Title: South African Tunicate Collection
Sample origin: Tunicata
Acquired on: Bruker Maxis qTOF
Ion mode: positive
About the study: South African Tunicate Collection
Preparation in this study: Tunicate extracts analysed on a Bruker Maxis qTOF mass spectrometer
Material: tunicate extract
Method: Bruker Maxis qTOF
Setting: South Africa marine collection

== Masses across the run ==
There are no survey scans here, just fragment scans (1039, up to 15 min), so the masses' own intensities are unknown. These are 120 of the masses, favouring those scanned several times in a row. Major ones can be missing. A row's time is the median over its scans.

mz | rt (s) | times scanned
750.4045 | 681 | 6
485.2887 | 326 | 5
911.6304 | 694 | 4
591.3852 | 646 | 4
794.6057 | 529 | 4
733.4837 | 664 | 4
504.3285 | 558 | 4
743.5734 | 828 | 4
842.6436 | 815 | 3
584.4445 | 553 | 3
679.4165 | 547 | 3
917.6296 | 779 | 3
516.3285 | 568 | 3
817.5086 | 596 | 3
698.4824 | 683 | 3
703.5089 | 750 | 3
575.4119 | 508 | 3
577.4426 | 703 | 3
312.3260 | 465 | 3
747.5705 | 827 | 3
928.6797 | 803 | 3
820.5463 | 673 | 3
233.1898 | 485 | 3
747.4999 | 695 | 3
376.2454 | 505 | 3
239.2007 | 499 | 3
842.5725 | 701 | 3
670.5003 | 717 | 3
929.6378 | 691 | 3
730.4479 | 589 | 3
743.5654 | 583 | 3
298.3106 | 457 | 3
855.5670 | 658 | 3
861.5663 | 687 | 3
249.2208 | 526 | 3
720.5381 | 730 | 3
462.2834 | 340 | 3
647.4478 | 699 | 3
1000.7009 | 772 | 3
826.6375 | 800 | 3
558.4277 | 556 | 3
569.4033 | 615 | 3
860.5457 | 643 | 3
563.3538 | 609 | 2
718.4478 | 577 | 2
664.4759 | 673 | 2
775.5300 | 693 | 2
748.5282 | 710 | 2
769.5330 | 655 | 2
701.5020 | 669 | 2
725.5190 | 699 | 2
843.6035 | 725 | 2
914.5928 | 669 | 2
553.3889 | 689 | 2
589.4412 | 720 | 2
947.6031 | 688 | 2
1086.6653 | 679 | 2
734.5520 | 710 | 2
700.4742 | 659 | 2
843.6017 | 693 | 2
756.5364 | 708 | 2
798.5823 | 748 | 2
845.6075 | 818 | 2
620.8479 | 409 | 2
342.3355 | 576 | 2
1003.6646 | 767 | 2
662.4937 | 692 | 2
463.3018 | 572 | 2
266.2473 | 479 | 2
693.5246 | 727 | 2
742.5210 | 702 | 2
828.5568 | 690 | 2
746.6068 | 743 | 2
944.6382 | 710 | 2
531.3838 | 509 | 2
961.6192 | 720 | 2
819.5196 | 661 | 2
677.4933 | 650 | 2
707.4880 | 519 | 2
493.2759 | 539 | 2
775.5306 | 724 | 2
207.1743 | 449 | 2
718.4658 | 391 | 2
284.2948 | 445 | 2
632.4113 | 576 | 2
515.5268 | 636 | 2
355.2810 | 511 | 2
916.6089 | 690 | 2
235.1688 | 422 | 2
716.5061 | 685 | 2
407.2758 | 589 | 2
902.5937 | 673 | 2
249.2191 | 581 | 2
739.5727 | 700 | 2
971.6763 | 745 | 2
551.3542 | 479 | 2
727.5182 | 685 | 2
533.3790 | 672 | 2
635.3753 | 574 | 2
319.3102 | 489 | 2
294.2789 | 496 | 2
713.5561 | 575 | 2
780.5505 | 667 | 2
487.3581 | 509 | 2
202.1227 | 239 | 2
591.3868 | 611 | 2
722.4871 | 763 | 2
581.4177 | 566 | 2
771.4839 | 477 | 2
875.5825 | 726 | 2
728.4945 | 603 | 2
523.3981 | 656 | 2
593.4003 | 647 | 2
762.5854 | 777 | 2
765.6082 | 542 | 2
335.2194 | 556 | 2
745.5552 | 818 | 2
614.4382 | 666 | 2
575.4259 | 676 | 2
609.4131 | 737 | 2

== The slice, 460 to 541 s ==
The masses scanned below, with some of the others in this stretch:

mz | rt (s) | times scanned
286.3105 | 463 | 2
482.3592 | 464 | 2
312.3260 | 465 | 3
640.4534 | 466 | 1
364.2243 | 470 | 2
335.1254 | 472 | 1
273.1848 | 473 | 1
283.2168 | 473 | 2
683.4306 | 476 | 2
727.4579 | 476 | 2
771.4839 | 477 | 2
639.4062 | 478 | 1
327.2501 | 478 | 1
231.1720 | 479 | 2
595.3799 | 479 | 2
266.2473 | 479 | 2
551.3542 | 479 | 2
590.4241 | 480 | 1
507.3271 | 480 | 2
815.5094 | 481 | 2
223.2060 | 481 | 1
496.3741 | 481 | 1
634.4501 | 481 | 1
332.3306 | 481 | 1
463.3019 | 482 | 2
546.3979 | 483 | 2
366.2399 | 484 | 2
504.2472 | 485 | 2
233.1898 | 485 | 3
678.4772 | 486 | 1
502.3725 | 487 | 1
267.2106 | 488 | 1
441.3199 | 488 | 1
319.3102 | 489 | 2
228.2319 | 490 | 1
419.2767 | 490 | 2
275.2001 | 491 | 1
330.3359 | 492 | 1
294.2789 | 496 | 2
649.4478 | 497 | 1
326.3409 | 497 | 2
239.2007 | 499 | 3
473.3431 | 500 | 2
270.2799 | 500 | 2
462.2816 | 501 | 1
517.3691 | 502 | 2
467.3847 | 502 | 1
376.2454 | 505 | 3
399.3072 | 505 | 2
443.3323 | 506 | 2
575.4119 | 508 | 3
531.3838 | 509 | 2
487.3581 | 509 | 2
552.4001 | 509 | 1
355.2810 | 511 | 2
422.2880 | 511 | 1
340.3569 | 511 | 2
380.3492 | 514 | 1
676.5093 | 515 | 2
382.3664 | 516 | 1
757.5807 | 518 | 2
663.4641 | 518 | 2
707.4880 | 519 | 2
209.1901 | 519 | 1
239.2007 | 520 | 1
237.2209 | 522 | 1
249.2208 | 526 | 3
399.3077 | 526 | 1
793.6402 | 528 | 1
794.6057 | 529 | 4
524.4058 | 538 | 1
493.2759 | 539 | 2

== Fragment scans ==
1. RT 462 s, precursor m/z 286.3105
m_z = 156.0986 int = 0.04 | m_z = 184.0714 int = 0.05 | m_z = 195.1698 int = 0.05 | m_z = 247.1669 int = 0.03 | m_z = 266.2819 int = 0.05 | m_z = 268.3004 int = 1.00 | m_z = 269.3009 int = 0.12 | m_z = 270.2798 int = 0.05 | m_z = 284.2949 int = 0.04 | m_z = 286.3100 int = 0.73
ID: Ion C18H40NO+, likely [M+H]+ of C18H39NO; structure open.
Peak assignments:
- 268.3004 C18H38N+ loss of H2O
- 270.2798 C17H36NO+ loss of CH4
- 286.3100 C18H40NO+ precursor

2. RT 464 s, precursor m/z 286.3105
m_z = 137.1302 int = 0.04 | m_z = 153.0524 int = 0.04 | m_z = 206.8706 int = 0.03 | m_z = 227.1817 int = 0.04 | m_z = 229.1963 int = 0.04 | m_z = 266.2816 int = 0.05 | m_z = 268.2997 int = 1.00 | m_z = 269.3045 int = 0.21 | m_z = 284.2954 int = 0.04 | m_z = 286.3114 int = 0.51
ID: Formula candidates: C18H40NO+ 0.76. If right, neutral C18H39NO, [M+H]+. Precursor loses H2O to 268.2997.

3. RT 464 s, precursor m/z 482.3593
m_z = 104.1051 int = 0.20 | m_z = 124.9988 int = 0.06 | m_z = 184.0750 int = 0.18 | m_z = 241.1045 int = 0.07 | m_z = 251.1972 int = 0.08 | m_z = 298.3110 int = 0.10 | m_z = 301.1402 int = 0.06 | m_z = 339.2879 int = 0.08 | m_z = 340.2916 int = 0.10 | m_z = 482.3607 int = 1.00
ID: Ion formula probably C24H53NO6P+. A better scan would help confirm this.

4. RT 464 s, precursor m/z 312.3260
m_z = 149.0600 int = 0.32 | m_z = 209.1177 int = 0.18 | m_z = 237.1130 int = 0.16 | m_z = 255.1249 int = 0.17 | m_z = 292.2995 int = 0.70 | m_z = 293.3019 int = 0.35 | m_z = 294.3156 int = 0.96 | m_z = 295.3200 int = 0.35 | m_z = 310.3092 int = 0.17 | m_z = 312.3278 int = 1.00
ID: Ion formula C20H42NO+; adduct and structure open.

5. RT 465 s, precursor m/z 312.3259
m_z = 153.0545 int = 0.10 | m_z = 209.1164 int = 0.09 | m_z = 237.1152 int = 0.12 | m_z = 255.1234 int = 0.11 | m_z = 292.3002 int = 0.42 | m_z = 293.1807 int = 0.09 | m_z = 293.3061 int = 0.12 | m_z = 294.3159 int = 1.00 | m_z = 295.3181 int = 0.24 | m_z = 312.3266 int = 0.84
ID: Ion C20H42NO+, likely [M+H]+ of C20H41NO; structure open.

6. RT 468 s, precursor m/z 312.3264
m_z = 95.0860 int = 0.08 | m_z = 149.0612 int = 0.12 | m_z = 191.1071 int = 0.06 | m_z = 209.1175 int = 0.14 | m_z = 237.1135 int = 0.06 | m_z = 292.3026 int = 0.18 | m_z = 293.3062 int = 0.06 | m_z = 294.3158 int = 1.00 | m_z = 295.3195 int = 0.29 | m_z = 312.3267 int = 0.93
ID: Ion C20H42NO+, likely [M+H]+ of C20H41NO; structure open.
Peak assignments:
- 95.0860 C7H11+
- 294.3158 C20H40N+ loss of H2O
- 312.3267 C20H42NO+ precursor

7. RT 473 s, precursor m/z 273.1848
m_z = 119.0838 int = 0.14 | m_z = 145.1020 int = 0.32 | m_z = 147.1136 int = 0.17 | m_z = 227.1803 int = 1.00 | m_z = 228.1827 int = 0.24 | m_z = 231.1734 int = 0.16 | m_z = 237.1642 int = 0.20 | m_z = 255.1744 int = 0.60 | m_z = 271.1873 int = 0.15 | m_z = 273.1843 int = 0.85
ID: Ion formula C18H25O2+; adduct and structure open.
Peak assignments:
- 145.1020 C11H13+ loss of C7H12O2
- 227.1803 C17H23+ loss of CH2O2
- 231.1734 C16H23O+ loss of C2H2O
- 237.1642 C18H21+ loss of 2 H2O
- 255.1744 C18H23O+ loss of H2O
- 273.1843 C18H25O2+ precursor

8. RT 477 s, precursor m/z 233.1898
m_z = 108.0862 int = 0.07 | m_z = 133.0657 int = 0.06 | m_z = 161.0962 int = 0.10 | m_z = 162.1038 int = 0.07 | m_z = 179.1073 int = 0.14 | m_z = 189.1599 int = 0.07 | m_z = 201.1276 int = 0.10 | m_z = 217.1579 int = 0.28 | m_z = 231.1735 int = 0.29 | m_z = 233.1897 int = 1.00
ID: Ion C16H25O+, likely [M+H]+ of C16H24O; structure open.

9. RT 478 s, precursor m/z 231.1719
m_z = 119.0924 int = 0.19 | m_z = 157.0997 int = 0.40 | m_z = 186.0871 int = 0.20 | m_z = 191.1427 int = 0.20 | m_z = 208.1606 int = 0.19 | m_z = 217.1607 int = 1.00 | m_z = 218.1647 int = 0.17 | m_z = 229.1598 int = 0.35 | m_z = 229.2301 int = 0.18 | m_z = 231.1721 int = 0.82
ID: Ion formula C14H24NaO+; adduct and structure open. Another ion of the same compound would help confirm this.

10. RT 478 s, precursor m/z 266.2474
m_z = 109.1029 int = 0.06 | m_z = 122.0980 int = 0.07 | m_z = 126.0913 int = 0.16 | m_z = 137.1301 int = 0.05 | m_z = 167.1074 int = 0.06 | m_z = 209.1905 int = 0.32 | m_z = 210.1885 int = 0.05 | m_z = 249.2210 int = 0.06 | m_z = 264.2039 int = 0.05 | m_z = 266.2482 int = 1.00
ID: Ion formula C17H32NO+; adduct and structure open.

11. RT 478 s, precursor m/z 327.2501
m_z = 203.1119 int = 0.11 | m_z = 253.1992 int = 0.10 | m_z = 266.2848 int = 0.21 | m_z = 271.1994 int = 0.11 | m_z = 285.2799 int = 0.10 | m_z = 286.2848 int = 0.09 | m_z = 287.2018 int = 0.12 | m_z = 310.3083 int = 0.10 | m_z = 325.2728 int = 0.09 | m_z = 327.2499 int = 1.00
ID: No confident match or formula.

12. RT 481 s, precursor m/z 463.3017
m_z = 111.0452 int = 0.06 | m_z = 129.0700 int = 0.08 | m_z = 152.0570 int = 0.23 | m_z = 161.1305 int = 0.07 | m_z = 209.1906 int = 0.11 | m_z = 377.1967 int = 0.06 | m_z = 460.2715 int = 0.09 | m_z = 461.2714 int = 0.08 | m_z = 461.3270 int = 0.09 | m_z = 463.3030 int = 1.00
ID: Small ions: 129.0700 C10H9+, 111.0452 C6H7O2+.

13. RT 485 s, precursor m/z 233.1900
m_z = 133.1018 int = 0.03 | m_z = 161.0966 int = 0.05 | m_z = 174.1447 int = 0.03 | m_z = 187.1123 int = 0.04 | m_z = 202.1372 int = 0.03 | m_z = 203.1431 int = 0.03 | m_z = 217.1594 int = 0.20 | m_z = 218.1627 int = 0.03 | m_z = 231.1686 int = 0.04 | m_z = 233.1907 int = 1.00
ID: Ion formula C16H25O+; adduct and structure open.
Structure candidates for C16H24O [M+H]+, most likely first:
- 1-(2,6,6-Trimethyl-2-cyclohexen-1-yl)-1,6-heptadien-3-one, C=CCCC(=O)C=CC1C(C)=CCCC1(C)C 0.32
- 5-tert-butyl-1-ethyl-2-methoxy-3-prop-1-en-2-ylbenzene, C=C(C)c1cc(C(C)(C)C)cc(CC)c1OC 0.09
- none of these 0.59
Peak assignments:
- 133.1018 C10H13+ loss of C6H12O
- 161.0966 C11H13O+ loss of C5H12
- 203.1431 C14H19O+ loss of C2H6
- 217.1594 C15H21O+ loss of CH4
- 233.1907 C16H25O+ precursor

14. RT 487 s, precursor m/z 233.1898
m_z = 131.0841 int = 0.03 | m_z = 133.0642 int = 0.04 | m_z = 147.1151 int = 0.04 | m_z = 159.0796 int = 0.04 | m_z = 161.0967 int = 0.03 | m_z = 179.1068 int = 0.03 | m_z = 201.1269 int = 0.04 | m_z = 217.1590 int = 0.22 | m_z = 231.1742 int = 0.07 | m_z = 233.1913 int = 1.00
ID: Ion formula C16H25O+; adduct and structure open.

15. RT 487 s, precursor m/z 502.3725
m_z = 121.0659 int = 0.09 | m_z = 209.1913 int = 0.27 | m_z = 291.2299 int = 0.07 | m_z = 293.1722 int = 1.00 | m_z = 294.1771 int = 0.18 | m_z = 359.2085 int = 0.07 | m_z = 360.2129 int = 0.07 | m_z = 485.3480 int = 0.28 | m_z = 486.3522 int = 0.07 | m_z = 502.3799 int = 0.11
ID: Precursor loses NH3 to 485.3480. Small ions: 121.0659 C8H9O+.

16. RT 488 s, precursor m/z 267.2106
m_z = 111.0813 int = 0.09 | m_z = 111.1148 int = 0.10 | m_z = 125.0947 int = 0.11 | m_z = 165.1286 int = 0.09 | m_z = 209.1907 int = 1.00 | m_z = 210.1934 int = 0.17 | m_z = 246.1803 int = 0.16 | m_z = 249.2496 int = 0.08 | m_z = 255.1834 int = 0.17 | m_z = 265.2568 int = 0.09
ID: No annotation.

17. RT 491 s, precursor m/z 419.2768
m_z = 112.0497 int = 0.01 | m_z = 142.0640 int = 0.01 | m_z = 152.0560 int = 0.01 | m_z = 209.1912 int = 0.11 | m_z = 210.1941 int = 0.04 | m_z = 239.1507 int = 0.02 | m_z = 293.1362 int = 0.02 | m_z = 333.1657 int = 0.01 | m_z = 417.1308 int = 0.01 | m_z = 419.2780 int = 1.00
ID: Small ions: 112.0497 C4H6N3O+.

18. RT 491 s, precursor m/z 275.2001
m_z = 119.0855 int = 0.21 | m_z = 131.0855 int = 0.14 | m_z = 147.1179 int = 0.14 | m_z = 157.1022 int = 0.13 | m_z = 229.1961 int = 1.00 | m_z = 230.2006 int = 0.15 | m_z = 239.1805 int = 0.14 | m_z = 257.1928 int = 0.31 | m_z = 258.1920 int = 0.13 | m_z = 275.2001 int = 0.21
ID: Ion C18H27O2+, likely [M+H]+ of C18H26O2; structure open.
Peak assignments:
- 119.0855 C9H11+ loss of C9H16O2
- 131.0855 C10H11+ loss of C8H16O2
- 147.1179 C11H15+ loss of C7H12O2
- 157.1022 C12H13+ loss of C6H14O2
- 229.1961 C17H25+ loss of CH2O2
- 239.1805 C18H23+ loss of 2 H2O
- 275.2001 C18H27O2+ precursor

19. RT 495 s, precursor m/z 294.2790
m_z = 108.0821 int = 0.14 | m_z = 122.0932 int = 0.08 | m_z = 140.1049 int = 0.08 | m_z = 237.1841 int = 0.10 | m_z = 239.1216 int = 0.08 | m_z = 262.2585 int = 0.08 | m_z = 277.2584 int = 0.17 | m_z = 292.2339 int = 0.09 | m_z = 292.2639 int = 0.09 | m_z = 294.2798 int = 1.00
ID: Ion formula probably C19H36NO+. A better scan would help confirm this.

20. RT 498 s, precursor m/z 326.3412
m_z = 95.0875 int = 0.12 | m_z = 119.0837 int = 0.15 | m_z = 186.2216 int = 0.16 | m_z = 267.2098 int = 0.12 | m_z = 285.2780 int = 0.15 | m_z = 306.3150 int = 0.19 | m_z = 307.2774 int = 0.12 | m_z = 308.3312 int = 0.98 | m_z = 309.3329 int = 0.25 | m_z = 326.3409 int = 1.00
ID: Ion formula C21H44NO+; adduct and structure open.

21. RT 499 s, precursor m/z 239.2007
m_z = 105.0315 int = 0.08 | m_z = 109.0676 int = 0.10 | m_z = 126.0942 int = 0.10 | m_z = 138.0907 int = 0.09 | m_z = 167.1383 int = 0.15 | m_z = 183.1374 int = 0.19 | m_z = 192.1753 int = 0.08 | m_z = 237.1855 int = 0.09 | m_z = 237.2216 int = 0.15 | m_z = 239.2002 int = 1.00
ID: Ion formula C15H27O2+; adduct and structure open.

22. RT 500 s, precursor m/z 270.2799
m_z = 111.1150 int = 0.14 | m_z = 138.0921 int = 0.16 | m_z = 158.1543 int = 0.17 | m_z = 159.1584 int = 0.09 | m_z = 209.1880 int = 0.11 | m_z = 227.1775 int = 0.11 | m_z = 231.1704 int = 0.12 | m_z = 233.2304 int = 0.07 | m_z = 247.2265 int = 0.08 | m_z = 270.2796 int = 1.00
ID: Ion formula probably C17H36NO+.

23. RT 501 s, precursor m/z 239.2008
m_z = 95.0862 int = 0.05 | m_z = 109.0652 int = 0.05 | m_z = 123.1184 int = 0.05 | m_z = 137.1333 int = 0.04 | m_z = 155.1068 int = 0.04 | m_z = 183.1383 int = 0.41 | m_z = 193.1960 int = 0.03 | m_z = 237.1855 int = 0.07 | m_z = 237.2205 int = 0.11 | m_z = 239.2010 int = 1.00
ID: Ion formula C15H27O2+; adduct and structure open.
Peak assignments:
- 95.0862 C7H11+ loss of C8H16O2
- 109.0652 C7H9O+ loss of C8H18O
- 123.1184 C9H15+ loss of C6H12O2
- 137.1333 C10H17+ loss of C5H10O2
- 155.1068 C9H15O2+ loss of C6H12
- 183.1383 C11H19O2+ loss of C4H8
- 193.1960 C14H25+ loss of CH2O2
- 239.2010 C15H27O2+ precursor

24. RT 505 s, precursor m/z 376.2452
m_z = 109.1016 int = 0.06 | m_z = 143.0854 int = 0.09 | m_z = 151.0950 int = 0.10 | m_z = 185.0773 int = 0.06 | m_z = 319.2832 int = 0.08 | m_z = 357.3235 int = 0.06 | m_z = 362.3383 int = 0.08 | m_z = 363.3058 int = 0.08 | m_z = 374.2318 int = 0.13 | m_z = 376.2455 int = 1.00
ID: Small ions: 109.1016 C8H13+.

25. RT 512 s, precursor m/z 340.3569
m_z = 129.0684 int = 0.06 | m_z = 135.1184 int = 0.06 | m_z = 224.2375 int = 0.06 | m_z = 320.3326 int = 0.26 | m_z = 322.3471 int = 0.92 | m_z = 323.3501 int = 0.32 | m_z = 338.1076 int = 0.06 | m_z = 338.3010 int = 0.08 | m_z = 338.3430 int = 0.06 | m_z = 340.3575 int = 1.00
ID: Ion formula C22H46NO+; adduct and structure open.
Peak assignments:
- 135.1184 C10H15+
- 224.2375 C15H30N+ loss of C7H16O
- 322.3471 C22H44N+ loss of H2O
- 340.3575 C22H46NO+ precursor

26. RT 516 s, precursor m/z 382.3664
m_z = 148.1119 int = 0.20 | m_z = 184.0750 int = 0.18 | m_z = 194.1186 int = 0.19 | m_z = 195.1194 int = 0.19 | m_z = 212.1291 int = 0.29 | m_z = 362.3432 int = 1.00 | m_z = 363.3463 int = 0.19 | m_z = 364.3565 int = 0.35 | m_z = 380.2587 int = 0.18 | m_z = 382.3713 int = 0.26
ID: Ion formula probably C24H48NO2+.

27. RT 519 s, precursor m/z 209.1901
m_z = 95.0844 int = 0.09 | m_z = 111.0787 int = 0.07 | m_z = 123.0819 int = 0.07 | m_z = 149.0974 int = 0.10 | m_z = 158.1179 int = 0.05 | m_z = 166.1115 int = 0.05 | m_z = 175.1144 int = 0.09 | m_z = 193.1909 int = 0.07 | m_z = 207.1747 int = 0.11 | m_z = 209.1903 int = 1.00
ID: Ion formula probably C14H25O+.

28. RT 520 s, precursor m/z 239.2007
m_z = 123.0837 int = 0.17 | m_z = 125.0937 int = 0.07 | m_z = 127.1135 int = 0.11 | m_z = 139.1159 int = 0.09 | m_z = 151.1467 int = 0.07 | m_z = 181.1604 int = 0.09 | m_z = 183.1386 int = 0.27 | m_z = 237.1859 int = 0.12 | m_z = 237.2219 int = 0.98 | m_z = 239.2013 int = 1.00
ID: Ion formula probably C15H27O2+.

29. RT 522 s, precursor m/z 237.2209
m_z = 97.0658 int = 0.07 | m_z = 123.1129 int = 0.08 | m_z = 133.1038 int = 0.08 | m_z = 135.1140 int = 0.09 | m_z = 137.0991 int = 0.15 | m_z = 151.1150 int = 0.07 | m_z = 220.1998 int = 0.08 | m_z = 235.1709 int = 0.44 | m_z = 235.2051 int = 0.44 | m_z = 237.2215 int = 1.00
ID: Ion formula probably C16H29O+.

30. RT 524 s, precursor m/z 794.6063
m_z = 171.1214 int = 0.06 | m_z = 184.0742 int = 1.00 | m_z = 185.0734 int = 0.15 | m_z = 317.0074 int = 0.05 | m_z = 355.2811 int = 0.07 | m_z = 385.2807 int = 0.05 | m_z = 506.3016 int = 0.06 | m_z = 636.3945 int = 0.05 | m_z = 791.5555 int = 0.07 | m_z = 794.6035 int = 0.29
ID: Lipid: PC O-38:5 (C46H84NO7P, [M+H]+).
Peak assignments:
- 184.0742 C5H15NO4P+
- 794.6035 C46H85NO7P+ precursor

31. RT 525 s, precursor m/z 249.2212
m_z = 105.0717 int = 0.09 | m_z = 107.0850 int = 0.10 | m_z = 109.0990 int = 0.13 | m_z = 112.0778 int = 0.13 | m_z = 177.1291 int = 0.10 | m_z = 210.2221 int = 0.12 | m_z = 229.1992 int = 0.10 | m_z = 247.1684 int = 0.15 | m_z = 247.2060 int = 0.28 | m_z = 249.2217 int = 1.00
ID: Ion formula probably C17H29O+.

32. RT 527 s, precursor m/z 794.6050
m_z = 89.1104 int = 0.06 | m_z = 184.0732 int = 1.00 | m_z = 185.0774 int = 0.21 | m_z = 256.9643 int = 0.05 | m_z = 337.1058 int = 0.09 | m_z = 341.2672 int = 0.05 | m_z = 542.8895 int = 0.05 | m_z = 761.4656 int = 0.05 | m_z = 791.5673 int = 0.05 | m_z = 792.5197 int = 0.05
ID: [M+H]+ of PC O-38:5, C46H84NO7P (rule-based lipid annotation). Only the total of carbons and double bonds is known.
Peak assignments:
- 184.0732 C5H15NO4P+
- 341.2672 C20H37O4+

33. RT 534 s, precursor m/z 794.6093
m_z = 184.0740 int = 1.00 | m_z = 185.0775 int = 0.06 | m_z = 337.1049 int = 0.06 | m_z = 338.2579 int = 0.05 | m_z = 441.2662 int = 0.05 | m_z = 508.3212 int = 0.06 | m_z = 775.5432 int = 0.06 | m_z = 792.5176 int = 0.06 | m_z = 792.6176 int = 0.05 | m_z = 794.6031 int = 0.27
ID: Lipid: PC O-38:5 (C46H84NO7P, [M+H]+). Only the total of carbons and double bonds is known.
Peak assignments:
- 184.0740 C5H15NO4P+
- 508.3212 C28H47NO5P+
- 794.6031 C46H85NO7P+ precursor

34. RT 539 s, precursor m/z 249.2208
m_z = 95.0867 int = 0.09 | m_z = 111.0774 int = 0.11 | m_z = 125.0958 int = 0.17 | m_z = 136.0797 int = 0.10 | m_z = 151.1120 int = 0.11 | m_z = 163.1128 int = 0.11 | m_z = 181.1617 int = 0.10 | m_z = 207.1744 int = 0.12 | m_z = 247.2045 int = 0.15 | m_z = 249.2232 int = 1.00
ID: Ion formula C17H29O+; adduct and structure open.

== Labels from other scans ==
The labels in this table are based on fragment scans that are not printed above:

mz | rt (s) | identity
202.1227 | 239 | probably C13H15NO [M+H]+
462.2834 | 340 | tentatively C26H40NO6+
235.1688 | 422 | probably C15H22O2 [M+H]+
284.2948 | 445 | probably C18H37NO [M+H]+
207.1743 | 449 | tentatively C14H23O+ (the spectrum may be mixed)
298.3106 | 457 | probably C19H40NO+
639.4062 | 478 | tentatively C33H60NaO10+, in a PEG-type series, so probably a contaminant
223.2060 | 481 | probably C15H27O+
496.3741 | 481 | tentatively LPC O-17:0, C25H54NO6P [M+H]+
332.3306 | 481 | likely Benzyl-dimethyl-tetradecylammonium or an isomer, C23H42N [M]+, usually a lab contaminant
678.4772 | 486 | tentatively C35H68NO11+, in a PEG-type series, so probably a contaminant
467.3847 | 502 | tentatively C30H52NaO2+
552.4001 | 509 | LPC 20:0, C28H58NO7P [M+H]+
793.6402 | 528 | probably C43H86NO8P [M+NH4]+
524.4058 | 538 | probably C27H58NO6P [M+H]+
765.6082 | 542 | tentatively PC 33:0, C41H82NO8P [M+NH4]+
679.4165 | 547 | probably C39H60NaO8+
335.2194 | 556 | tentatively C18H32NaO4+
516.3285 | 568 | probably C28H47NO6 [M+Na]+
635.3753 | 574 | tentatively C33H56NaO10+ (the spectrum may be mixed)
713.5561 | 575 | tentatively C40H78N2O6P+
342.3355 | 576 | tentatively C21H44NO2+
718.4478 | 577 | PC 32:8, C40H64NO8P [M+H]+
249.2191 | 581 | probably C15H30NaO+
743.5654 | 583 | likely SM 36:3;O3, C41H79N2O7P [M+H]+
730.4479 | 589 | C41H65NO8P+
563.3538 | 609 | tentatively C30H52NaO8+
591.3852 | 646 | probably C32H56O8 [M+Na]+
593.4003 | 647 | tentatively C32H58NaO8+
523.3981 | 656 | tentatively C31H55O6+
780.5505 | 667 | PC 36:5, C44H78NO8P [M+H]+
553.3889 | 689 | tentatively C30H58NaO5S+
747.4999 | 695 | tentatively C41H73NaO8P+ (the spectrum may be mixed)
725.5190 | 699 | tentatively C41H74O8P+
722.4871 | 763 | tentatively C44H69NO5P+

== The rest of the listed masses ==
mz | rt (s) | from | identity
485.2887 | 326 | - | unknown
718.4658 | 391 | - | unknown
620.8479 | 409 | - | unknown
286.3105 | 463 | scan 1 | probably C18H39NO [M+H]+
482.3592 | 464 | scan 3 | tentatively C24H53NO6P+
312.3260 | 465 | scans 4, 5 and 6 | probably C20H41NO [M+H]+
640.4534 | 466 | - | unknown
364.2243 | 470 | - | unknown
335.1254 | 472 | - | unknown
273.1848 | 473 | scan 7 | C18H25O2+
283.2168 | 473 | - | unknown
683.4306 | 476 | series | probably an ethoxylated polymer, one of a series 44.026 Da apart in neutral mass
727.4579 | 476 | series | probably an ethoxylated polymer, one of a series 44.026 Da apart in neutral mass
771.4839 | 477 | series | probably an ethoxylated polymer, one of a series 44.026 Da apart in neutral mass
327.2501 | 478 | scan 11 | unknown
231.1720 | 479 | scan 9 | probably C14H24NaO+
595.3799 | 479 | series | probably an ethoxylated polymer, one of a series 44.026 Da apart in neutral mass
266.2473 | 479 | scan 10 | probably C17H32NO+
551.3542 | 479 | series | probably an ethoxylated polymer, one of a series 44.026 Da apart in neutral mass
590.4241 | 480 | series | probably an ethoxylated polymer, one of a series 44.026 Da apart in neutral mass
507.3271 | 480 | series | probably an ethoxylated polymer, one of a series 44.026 Da apart in neutral mass
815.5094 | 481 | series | probably an ethoxylated polymer, one of a series 44.026 Da apart in neutral mass
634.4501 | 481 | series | probably an ethoxylated polymer, one of a series 44.026 Da apart in neutral mass
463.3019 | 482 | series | probably an ethoxylated polymer, one of a series 44.026 Da apart in neutral mass
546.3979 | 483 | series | probably an ethoxylated polymer, one of a series 44.026 Da apart in neutral mass
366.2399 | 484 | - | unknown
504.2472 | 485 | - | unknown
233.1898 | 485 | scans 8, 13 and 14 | probably C16H24O [M+H]+
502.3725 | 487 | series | probably an ethoxylated polymer, one of a series 44.026 Da apart in neutral mass
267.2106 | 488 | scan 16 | unknown
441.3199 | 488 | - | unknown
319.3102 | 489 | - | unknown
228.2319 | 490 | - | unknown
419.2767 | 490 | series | probably an ethoxylated polymer, one of a series 44.026 Da apart in neutral mass
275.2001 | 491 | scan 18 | probably C18H26O2 [M+H]+
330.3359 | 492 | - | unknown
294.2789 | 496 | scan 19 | tentatively C19H36NO+
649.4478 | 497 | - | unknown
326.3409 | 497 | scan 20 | probably C21H44NO+
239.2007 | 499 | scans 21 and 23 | probably C15H27O2+
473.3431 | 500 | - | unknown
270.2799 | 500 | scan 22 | tentatively C17H36NO+
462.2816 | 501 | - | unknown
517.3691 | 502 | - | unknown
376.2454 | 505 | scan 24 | unknown
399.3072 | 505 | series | probably an ethoxylated polymer, one of a series 44.026 Da apart in neutral mass
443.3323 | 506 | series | probably an ethoxylated polymer, one of a series 44.026 Da apart in neutral mass
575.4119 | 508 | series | probably an ethoxylated polymer, one of a series 44.026 Da apart in neutral mass
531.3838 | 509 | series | probably an ethoxylated polymer, one of a series 44.026 Da apart in neutral mass
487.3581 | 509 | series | probably an ethoxylated polymer, one of a series 44.026 Da apart in neutral mass
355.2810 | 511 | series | probably an ethoxylated polymer, one of a series 44.026 Da apart in neutral mass
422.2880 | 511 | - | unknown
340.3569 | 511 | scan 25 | C22H46NO+
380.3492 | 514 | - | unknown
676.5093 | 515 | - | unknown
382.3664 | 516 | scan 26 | tentatively C24H48NO2+
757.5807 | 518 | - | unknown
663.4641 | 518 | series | probably an ethoxylated polymer, one of a series 44.026 Da apart in neutral mass
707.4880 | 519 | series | probably an ethoxylated polymer, one of a series 44.026 Da apart in neutral mass
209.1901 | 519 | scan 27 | tentatively C14H25O+
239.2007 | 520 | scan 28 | tentatively C15H27O2+
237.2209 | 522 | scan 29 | tentatively C16H29O+
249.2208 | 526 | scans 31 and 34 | tentatively C17H29O+
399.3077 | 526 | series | probably an ethoxylated polymer, one of a series 44.026 Da apart in neutral mass
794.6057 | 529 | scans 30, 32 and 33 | PC O-38:5, C46H84NO7P [M+H]+
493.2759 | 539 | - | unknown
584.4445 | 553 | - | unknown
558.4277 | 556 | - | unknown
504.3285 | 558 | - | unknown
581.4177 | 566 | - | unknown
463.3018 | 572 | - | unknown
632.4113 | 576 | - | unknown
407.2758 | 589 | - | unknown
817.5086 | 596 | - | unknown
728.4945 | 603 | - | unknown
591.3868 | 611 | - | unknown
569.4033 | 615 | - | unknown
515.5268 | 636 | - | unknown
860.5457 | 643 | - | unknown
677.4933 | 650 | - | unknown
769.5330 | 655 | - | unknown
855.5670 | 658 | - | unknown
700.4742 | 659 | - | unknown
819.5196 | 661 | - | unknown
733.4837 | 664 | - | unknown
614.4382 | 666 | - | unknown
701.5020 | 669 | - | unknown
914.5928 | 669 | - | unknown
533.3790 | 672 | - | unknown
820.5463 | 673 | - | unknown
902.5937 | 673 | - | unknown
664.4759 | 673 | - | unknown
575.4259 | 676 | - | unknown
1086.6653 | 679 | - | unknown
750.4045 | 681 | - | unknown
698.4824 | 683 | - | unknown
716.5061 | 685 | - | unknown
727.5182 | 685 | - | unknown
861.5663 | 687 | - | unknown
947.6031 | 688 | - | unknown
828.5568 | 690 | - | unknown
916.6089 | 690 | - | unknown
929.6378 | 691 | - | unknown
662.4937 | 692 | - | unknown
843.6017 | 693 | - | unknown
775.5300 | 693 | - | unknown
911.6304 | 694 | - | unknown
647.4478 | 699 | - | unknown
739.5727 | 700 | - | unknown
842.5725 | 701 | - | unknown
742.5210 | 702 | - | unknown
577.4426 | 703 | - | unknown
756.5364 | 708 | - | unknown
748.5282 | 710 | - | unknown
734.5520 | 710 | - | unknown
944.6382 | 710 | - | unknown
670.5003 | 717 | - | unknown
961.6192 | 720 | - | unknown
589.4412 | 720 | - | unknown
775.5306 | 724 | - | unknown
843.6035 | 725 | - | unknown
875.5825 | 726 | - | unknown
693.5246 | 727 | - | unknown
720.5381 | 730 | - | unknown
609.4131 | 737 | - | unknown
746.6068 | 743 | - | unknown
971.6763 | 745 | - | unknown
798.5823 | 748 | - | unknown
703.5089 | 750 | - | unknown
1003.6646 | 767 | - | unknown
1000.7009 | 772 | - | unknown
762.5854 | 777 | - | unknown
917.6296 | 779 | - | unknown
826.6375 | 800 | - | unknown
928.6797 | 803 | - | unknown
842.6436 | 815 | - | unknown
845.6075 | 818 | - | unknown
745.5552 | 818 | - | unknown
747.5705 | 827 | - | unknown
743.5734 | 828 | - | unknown